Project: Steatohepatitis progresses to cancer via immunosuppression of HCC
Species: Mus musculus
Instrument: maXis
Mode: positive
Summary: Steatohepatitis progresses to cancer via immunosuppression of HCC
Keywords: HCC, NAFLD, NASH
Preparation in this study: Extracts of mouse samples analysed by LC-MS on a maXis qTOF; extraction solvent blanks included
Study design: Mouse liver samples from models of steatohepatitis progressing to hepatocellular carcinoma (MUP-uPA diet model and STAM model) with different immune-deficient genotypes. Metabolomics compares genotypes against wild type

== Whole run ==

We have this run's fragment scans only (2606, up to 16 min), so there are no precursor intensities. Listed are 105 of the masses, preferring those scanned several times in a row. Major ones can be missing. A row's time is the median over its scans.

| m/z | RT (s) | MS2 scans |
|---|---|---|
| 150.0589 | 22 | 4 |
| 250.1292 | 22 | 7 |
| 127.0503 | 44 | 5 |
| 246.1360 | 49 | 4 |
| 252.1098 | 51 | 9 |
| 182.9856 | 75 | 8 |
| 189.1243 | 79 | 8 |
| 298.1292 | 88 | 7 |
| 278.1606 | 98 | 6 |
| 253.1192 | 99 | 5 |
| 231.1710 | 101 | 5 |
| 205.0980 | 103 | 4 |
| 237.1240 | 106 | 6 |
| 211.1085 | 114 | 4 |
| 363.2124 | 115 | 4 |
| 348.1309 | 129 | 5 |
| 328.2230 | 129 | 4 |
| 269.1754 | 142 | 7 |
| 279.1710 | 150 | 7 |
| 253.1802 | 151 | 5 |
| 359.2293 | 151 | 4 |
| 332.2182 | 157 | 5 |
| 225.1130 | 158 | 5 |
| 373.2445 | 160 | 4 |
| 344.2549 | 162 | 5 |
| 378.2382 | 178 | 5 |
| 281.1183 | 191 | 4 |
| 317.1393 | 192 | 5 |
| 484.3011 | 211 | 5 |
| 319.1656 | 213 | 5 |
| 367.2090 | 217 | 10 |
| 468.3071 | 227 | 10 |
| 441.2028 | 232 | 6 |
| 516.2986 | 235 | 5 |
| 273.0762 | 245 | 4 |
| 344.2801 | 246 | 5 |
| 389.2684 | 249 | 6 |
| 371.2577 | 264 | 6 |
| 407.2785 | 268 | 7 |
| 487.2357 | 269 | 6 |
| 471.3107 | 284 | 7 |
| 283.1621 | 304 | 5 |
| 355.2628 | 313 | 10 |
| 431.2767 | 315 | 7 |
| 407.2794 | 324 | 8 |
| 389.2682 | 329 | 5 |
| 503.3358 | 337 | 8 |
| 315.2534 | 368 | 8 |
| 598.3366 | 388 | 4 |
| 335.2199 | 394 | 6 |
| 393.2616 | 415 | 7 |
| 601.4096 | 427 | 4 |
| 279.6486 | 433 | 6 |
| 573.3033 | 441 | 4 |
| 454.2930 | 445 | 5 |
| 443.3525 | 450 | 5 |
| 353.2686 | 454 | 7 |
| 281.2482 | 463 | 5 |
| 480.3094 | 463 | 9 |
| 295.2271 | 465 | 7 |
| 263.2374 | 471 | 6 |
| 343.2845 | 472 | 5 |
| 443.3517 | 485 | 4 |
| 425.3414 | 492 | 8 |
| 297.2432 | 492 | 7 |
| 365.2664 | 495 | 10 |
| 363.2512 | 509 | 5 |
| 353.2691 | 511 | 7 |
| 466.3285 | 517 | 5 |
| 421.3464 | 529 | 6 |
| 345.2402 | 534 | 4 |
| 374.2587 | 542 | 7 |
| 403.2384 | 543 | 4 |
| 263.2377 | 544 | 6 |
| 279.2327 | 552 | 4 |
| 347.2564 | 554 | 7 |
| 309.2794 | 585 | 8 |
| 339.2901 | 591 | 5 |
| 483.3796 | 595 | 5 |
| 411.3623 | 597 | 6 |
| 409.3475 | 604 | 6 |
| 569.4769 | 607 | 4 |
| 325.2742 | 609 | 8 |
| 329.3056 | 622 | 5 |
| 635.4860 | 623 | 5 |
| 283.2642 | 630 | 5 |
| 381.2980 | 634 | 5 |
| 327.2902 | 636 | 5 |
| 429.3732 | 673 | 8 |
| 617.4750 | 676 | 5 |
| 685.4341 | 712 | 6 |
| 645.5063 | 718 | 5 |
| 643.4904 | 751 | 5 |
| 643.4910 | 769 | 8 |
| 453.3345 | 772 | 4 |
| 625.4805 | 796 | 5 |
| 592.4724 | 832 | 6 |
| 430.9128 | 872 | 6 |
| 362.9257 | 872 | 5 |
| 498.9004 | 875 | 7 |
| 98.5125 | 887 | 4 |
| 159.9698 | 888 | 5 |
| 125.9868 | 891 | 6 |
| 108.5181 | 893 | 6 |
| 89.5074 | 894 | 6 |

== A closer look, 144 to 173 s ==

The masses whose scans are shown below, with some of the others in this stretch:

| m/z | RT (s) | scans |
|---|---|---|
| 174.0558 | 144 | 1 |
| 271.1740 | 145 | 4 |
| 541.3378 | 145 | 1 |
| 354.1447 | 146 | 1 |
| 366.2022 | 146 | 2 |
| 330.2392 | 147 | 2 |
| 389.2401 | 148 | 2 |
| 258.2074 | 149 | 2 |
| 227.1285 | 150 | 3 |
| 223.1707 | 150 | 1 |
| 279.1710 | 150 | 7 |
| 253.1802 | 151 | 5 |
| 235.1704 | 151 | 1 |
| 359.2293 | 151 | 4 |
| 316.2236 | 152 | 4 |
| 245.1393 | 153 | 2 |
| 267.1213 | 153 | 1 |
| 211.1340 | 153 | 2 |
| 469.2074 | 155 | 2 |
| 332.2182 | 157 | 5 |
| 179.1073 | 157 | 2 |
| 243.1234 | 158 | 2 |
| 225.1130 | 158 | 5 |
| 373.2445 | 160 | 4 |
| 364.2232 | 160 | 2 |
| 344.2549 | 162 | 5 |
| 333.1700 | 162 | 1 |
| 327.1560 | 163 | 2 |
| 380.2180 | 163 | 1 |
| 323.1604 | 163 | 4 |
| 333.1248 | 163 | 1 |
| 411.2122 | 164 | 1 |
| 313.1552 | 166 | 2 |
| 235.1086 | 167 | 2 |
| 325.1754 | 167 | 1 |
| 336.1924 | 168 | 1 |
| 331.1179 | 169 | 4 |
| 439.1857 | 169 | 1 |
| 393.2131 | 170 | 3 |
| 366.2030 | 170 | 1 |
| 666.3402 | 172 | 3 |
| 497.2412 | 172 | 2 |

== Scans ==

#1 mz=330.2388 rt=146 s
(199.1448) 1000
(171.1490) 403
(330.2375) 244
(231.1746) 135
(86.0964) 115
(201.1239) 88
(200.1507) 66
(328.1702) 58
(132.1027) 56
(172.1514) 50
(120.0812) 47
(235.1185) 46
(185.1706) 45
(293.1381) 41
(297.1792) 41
C16H32N3O4+; most likely C16H31N3O4 as [M+H]+. No structure assigned.
Possible structures for C16H31N3O4 [M+H]+ (probability): Val-Val-Ile, CCC(C)C(NC(=O)C(NC(=O)C(N)C(C)C)C(C)C)C(=O)O: 16%; Val-Val-Leu, CC(C)CC(NC(=O)C(NC(=O)C(N)C(C)C)C(C)C)C(=O)O: 12%; not listed: 72%
Peak formulas, by exact mass: m/z 86.0964 C5H12N+; m/z 120.0812 C8H10N+; m/z 132.1027 C6H14NO2+; m/z 171.1490 C9H19N2O+; m/z 199.1448 C10H19N2O2+; m/z 201.1239 C9H17N2O3+; m/z 330.2375 precursor

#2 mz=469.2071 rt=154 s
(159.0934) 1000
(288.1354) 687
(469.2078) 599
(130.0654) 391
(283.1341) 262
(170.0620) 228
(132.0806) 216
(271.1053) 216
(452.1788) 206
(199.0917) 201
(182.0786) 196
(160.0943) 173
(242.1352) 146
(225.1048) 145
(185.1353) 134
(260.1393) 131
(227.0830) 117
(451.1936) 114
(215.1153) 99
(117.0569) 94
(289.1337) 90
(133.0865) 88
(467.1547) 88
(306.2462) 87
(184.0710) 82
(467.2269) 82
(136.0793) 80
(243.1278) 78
Ion formula probably C24H29N4O6+.
Possible structures for C24H28N4O6 [M+H]+ (probability): CC(O)C(NC(=O)C(N)Cc1c[nH]c2ccccc12)C(=O)NC(Cc1ccc(O)cc1)C(=O)O: 20%; CC(O)C(N)C(=O)NC(Cc1c[nH]c2ccccc12)C(=O)NC(Cc1ccc(O)cc1)C(=O)O: 17%; CC(O)C(NC(=O)C(Cc1ccc(O)cc1)NC(=O)C(N)Cc1c[nH]c2ccccc12)C(=O)O: 3%; not listed: 60%
Peak formulas, by exact mass: m/z 130.0654 C9H8N+; m/z 132.0806 C9H10N+; m/z 159.0934 C10H11N2+; m/z 170.0620 C11H8NO+; m/z 182.0786 C4H12N3O5+; m/z 184.0710 C7H10N3O3+; m/z 199.0917 C5H15N2O6+; m/z 215.1153 C8H15N4O3+; m/z 225.1048 C14H13N2O+; m/z 227.0830 C13H11N2O2+; m/z 242.1352 C7H20N3O6+; m/z 260.1393 C14H18N3O2+; m/z 271.1053 C10H15N4O5+; m/z 283.1341 C18H19O3+; m/z 288.1354 C15H18N3O3+; m/z 289.1337 C19H17N2O+; m/z 452.1788 C24H26N3O6+; m/z 469.2078 precursor

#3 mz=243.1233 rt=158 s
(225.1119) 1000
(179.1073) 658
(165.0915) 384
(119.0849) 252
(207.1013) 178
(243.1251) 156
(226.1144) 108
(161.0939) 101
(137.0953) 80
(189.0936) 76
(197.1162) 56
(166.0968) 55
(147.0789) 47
C12H19O5+; most likely C12H18O5 as [M+H]+. No structure assigned.
Possible structures for C12H18O5 [M+H]+ (probability): O=C(O)CCC12CCCCC1(O)OC(=O)CC2: 10%; O=C(O)CCC1(CCC(=O)O)CCCCC1=O: 9%; O=C(O)CCCCC1C(=O)CCC1CC(=O)O (in silico): 7%; CC1CCC(CC(=O)O)C(CCC(=O)O)C1=O: 5%; 3-[3-(2-carboxyethyl)-2-oxocyclohexyl]propanoic acid, O=C(O)CCC1CCCC(CCC(=O)O)C1=O: 4%; not listed: 65%
Peak formulas, by exact mass: m/z 119.0849 C9H11+; m/z 137.0953 C9H13O+; m/z 165.0915 C10H13O2+; m/z 179.1073 C11H15O2+; m/z 197.1162 C11H17O3+; m/z 207.1013 C12H15O3+; m/z 225.1119 C12H17O4+; m/z 243.1251 precursor

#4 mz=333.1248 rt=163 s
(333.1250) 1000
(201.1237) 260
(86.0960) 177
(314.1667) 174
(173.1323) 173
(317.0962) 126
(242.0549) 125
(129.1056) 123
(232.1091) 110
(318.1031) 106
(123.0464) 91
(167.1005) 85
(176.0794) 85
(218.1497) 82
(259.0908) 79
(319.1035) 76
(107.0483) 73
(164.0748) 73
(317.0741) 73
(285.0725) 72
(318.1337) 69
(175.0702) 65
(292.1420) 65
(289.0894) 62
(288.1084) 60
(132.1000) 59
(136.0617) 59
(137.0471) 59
Ion formula probably C20H17N2O3+. A better scan would help confirm this.

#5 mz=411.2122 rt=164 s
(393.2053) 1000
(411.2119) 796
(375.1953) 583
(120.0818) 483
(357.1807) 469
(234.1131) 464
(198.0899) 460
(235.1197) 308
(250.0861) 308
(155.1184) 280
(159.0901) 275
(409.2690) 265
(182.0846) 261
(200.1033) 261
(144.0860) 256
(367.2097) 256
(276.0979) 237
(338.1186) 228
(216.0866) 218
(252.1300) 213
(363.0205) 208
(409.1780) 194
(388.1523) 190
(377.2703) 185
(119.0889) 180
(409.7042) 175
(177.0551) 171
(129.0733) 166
Losses from the precursor: 3 H2O to 357.1807. Low-mass fragments fit 120.0818 C8H10N+. Tentative formulas, best first: C20H31N2O7+, score 0.42. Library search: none.

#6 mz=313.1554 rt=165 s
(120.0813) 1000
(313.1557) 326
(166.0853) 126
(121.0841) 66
Phe-Phe, NC(Cc1ccccc1)C(=O)NC(Cc1ccccc1)C(=O)O or a close isomer (C18H20N2O3, [M+H]+). Likely class: Carboxylic acids and derivatives.
Peak formulas, by exact mass: m/z 120.0813 C8H10N+; m/z 166.0853 C9H12NO2+; m/z 313.1557 precursor

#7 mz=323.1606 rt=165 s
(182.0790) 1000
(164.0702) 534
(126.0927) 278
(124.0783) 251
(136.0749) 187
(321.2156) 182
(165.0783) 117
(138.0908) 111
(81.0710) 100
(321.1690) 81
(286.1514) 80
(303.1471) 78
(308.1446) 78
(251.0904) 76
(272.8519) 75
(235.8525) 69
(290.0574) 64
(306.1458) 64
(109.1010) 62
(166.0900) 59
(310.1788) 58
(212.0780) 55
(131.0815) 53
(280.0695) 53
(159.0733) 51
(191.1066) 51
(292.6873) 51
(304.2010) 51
Ion formula probably C16H23N2O5+. A better scan would help confirm this. Much of the strong signal is not assigned to this ion.

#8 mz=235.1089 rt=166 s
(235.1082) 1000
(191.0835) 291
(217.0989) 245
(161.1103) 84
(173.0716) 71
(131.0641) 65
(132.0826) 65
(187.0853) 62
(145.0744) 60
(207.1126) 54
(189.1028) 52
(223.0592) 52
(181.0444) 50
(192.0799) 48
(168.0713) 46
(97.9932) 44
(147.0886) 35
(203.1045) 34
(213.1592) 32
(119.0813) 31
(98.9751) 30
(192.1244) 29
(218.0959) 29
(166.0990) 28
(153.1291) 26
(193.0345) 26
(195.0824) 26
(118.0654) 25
C12H15N2O3+; most likely C12H14N2O3 as [M+H]+. No structure assigned.
Peak formulas, by exact mass: m/z 118.0654 C8H8N+; m/z 119.0813 C4H11N2O2+; m/z 132.0826 C9H10N+; m/z 173.0716 C10H9N2O+; m/z 187.0853 C11H11N2O+; m/z 189.1028 C11H13N2O+; m/z 191.0835 C10H11N2O2+; m/z 207.1126 C11H15N2O2+; m/z 217.0989 C12H13N2O2+; m/z 235.1082 precursor

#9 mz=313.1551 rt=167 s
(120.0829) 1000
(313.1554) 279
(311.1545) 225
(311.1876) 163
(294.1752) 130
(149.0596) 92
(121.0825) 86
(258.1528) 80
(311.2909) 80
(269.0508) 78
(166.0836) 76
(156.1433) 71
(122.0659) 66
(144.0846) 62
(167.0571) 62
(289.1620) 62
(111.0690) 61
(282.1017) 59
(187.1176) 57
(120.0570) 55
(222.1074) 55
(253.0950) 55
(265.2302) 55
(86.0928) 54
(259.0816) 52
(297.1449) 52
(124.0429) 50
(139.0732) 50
Ion formula probably C18H21N2O3+. Much of the strong signal is not assigned to this ion.

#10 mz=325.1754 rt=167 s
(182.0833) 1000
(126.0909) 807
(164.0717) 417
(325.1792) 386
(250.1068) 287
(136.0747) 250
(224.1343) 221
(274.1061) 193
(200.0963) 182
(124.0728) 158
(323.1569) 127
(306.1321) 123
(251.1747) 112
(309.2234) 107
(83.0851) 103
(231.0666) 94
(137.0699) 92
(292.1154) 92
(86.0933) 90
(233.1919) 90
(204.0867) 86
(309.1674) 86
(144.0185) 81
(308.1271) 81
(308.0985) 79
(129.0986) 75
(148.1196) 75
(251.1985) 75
Ion formula probably C16H25N2O5+. A better scan would help confirm this.

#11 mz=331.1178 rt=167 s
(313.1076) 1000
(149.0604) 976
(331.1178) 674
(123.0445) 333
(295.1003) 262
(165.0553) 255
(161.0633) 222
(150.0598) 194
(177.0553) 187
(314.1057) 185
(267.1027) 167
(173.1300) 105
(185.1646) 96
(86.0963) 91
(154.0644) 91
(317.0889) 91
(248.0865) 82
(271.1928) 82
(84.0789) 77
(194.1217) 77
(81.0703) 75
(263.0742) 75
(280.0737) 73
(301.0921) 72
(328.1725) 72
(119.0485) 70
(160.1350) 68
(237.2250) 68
C18H19O6+; most likely C18H18O6 as [M+H]+. No structure assigned.
Peak formulas, by exact mass: m/z 81.0703 C6H9+; m/z 119.0485 C8H7O+; m/z 123.0445 C7H7O2+; m/z 149.0604 C9H9O2+; m/z 165.0553 C9H9O3+; m/z 177.0553 C10H9O3+; m/z 267.1027 C17H15O3+; m/z 313.1076 C18H17O5+; m/z 331.1178 precursor

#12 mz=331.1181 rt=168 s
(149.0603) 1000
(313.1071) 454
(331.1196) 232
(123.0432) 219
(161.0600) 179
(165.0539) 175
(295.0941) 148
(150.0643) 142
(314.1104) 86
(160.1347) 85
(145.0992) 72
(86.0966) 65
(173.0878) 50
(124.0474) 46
C18H19O6+; most likely C18H18O6 as [M+H]+. No structure assigned. Likely class: Furanoid lignans.
Possible structures for C18H18O6 [M+H]+ (probability): 3,4-bis[(3,4-dihydroxyphenyl)methyl]oxolan-2-one, O=C1OCC(Cc2ccc(O)c(O)c2)C1Cc1ccc(O)c(O)c1: 13%; O=C1OCC(Cc2cc(O)cc(O)c2)C1Cc1cc(O)cc(O)c1 (in silico): 6%; not listed: 81%
Peak formulas, by exact mass: m/z 123.0432 C7H7O2+; m/z 149.0603 C9H9O2+; m/z 161.0600 C10H9O2+; m/z 165.0539 C9H9O3+; m/z 313.1071 C18H17O5+; m/z 331.1196 precursor

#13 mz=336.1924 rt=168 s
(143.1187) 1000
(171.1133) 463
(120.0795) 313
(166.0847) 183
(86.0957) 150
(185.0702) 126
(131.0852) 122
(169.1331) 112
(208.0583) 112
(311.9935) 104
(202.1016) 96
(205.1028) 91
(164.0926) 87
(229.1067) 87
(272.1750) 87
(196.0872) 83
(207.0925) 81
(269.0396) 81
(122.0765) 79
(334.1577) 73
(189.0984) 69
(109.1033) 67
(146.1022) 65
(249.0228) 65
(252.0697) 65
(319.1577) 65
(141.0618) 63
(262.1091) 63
Ion formula probably C17H26N3O4+.
Possible structures for C17H25N3O4 [M+H]+ (probability): Gly-Leu-Phe, CC(C)CC(NC(=O)CN)C(=O)NC(Cc1ccccc1)C(=O)O: 29%; Leu-Gly-Phe, CC(C)CC(N)C(=O)NCC(=O)NC(Cc1ccccc1)C(=O)O: 6%; Gly-Ile-Phe, CCC(C)C(NC(=O)CN)C(=O)NC(Cc1ccccc1)C(=O)O: 5%; not listed: 60%
Peak formulas, by exact mass: m/z 86.0957 C5H12N+; m/z 131.0852 C10H11+; m/z 143.1187 C7H15N2O+; m/z 164.0926 C6H14NO4+; m/z 169.1331 C9H17N2O+; m/z 171.1133 C8H15N2O2+; m/z 205.1028 C16H13+; m/z 207.0925 C14H11N2+; m/z 262.1091 C14H16NO4+; m/z 272.1750 C16H22N3O+

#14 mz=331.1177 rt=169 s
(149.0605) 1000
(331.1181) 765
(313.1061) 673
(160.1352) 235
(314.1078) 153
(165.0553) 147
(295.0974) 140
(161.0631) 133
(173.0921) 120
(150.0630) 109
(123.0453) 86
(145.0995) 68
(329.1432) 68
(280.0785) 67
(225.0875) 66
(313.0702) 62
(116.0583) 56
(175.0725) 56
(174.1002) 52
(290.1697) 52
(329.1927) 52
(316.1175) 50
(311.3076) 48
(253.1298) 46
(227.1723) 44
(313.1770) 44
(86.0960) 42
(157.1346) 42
C18H19O6+; most likely C18H18O6 as [M+H]+. No structure assigned.
Peak formulas, by exact mass: m/z 123.0453 C7H7O2+; m/z 149.0605 C9H9O2+; m/z 165.0553 C9H9O3+; m/z 295.0974 C18H15O4+; m/z 313.1061 C18H17O5+; m/z 331.1181 precursor

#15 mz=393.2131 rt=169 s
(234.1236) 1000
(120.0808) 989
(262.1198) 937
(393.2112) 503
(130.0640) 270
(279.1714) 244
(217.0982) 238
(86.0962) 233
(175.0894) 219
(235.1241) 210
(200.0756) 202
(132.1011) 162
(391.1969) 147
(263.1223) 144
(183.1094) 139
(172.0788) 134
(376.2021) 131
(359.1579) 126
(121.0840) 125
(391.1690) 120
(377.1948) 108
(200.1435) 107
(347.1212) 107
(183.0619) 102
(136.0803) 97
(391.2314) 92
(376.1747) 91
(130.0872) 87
C19H29N4O5+; most likely C19H28N4O5 as [M+H]+. No structure assigned. Likely class: Polypeptides.
Possible structures for C19H28N4O5 [M+H]+ (probability): Asn-Phe-Leu, CC(C)CC(NC(=O)C(Cc1ccccc1)NC(=O)C(N)CC(N)=O)C(=O)O: 19%; Asn-Phe-Ile, CCC(C)C(NC(=O)C(Cc1ccccc1)NC(=O)C(N)CC(N)=O)C(=O)O: 3%; not listed: 78%
Peak formulas, by exact mass: m/z 86.0962 C5H12N+; m/z 120.0808 C8H10N+; m/z 130.0640 C9H8N+; m/z 130.0872 C6H12NO2+; m/z 183.1094 C4H15N4O4+; m/z 200.1435 C14H18N+; m/z 217.0982 C12H13N2O2+; m/z 234.1236 C12H16N3O2+; m/z 262.1198 C13H16N3O3+; m/z 279.1714 C15H23N2O3+; m/z 393.2112 precursor

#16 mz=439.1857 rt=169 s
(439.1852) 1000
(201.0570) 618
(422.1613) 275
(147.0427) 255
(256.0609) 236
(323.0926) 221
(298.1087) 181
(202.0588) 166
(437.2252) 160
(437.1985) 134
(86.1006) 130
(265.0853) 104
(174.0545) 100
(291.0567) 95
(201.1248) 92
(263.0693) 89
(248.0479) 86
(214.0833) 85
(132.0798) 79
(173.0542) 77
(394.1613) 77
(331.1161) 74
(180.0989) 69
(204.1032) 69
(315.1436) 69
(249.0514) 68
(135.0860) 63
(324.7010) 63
C24H27N2O6+; most likely C24H26N2O6 as [M+H]+. No structure assigned. A better scan would help confirm this.
Peak formulas, by exact mass: m/z 132.0798 C9H10N+; m/z 174.0545 C10H8NO2+; m/z 201.1248 C9H17N2O3+; m/z 204.1032 C12H14NO2+; m/z 249.0514 C11H9N2O5+; m/z 256.0609 C14H10NO4+; m/z 263.0693 C17H11O3+; m/z 265.0853 C17H13O3+; m/z 298.1087 C17H16NO4+; m/z 323.0926 C19H15O5+; m/z 331.1161 C18H19O6+; m/z 422.1613 C24H24NO6+; m/z 439.1852 precursor

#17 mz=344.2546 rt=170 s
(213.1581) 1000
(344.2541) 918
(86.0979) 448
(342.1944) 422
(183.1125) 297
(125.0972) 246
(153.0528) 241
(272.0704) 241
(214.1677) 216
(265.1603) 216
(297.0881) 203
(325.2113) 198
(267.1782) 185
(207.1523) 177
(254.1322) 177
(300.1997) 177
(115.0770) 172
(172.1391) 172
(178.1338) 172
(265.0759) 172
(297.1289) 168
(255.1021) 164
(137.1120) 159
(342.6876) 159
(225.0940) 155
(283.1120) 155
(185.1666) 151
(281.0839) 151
Composition C17H34N3O4+; not identified further. A better scan would help confirm this.

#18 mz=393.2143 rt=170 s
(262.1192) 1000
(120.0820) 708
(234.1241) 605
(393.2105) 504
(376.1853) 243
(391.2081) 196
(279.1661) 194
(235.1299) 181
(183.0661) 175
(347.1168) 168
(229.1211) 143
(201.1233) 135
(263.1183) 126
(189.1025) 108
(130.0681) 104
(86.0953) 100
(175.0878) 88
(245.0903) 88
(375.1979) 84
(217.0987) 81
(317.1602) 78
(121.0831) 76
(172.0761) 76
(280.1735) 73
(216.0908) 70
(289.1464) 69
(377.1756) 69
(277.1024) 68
C19H29N4O5+; most likely C19H28N4O5 as [M+H]+. No structure assigned. Likely class: Polypeptides.
Possible structures for C19H28N4O5 [M+H]+ (probability): Asn-Phe-Leu, CC(C)CC(NC(=O)C(Cc1ccccc1)NC(=O)C(N)CC(N)=O)C(=O)O: 19%; Asn-Phe-Ile, CCC(C)C(NC(=O)C(Cc1ccccc1)NC(=O)C(N)CC(N)=O)C(=O)O: 3%; not listed: 78%
Peak formulas, by exact mass: m/z 86.0953 C5H12N+; m/z 120.0820 C8H10N+; m/z 172.0761 C11H10NO+; m/z 175.0878 C10H11N2O+; m/z 189.1025 C11H13N2O+; m/z 201.1233 C9H17N2O3+; m/z 217.0987 C12H13N2O2+; m/z 234.1241 C12H16N3O2+; m/z 262.1192 C13H16N3O3+; m/z 263.1183 C17H15N2O+; m/z 279.1661 C10H23N4O5+; m/z 317.1602 C16H21N4O3+; m/z 376.1853 C19H26N3O5+

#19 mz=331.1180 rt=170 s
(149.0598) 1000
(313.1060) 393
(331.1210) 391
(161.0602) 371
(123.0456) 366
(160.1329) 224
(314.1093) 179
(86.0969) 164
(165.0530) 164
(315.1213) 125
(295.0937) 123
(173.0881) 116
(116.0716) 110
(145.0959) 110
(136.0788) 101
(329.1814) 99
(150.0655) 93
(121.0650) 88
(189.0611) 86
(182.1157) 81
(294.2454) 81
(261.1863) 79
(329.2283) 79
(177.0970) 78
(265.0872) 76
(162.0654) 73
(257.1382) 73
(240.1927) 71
Losses from the precursor: H2O to 313.1060. Low-mass fragments fit 116.0716 C5H10NO2+, 86.0969 C5H12N+. No confident formula. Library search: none.

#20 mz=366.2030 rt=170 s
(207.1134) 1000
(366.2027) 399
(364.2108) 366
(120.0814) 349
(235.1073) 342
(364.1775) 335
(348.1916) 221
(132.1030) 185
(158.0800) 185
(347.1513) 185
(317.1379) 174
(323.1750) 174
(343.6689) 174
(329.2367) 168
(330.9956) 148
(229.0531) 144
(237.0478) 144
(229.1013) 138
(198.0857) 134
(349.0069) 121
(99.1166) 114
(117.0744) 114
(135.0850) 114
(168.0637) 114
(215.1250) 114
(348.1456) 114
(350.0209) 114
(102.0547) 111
Ion formula probably C18H28N3O5+.

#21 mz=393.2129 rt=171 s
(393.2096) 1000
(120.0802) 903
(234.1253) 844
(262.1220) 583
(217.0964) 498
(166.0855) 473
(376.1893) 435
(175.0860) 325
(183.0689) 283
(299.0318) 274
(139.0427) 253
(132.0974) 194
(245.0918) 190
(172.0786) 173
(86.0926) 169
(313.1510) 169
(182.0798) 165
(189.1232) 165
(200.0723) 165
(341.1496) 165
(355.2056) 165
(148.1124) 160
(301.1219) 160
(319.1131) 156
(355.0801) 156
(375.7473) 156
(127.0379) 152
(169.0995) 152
Losses from the precursor: NH3 to 376.1893. Low-mass fragments fit 148.1124 C10H14N+. Tentative formulas, best first: C19H29N4O5+, score 0.36. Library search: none.

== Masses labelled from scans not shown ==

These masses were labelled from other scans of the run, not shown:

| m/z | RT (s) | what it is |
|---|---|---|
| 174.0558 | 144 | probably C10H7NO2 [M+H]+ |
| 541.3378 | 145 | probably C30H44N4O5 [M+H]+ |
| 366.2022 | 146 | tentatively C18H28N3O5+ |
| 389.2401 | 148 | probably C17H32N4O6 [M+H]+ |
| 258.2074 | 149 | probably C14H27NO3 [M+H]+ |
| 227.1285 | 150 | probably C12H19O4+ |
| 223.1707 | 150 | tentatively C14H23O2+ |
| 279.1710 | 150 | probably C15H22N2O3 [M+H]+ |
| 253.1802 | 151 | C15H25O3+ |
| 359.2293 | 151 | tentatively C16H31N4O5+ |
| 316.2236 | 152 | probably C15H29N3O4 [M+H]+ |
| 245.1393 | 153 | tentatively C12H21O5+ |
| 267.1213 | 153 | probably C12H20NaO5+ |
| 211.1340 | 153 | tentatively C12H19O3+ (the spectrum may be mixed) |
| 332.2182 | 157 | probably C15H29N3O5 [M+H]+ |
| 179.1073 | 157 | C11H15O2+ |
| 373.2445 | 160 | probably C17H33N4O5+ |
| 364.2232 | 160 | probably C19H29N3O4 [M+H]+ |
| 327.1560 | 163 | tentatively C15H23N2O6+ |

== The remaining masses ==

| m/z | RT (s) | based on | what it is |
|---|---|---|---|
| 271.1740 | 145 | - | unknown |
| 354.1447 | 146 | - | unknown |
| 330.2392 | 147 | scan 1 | probably C16H31N3O4 [M+H]+ |
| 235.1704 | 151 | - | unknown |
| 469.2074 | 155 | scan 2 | tentatively C24H29N4O6+ |
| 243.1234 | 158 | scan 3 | probably C12H18O5 [M+H]+ |
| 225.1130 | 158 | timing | probably [M+H-H2O]+ of the molecule that gives 243.1234 (C12H18O5) |
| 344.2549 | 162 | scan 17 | probably C17H34N3O4+ |
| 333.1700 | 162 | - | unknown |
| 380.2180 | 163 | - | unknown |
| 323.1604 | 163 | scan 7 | tentatively C16H23N2O5+ (the spectrum may be mixed) |
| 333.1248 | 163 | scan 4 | tentatively C20H17N2O3+ |
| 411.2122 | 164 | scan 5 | unknown |
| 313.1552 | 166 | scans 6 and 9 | Phe-Phe or an isomer, C18H20N2O3 [M+H]+ |
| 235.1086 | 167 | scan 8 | probably C12H14N2O3 [M+H]+ |
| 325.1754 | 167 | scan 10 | tentatively C16H25N2O5+ |
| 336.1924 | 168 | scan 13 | tentatively C17H26N3O4+ |
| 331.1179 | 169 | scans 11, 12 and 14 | probably C18H18O6 [M+H]+ |
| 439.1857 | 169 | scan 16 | probably C24H26N2O6 [M+H]+ |
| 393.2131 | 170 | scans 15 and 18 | probably C19H28N4O5 [M+H]+ |
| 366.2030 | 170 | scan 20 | tentatively C18H28N3O5+ |
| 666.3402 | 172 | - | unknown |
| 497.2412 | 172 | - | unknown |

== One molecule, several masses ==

- At 158 s, 2 masses probably come from one molecule, C12H18O5: 243.1234 [M+H]+ and 225.1130 [M+H-H2O]+.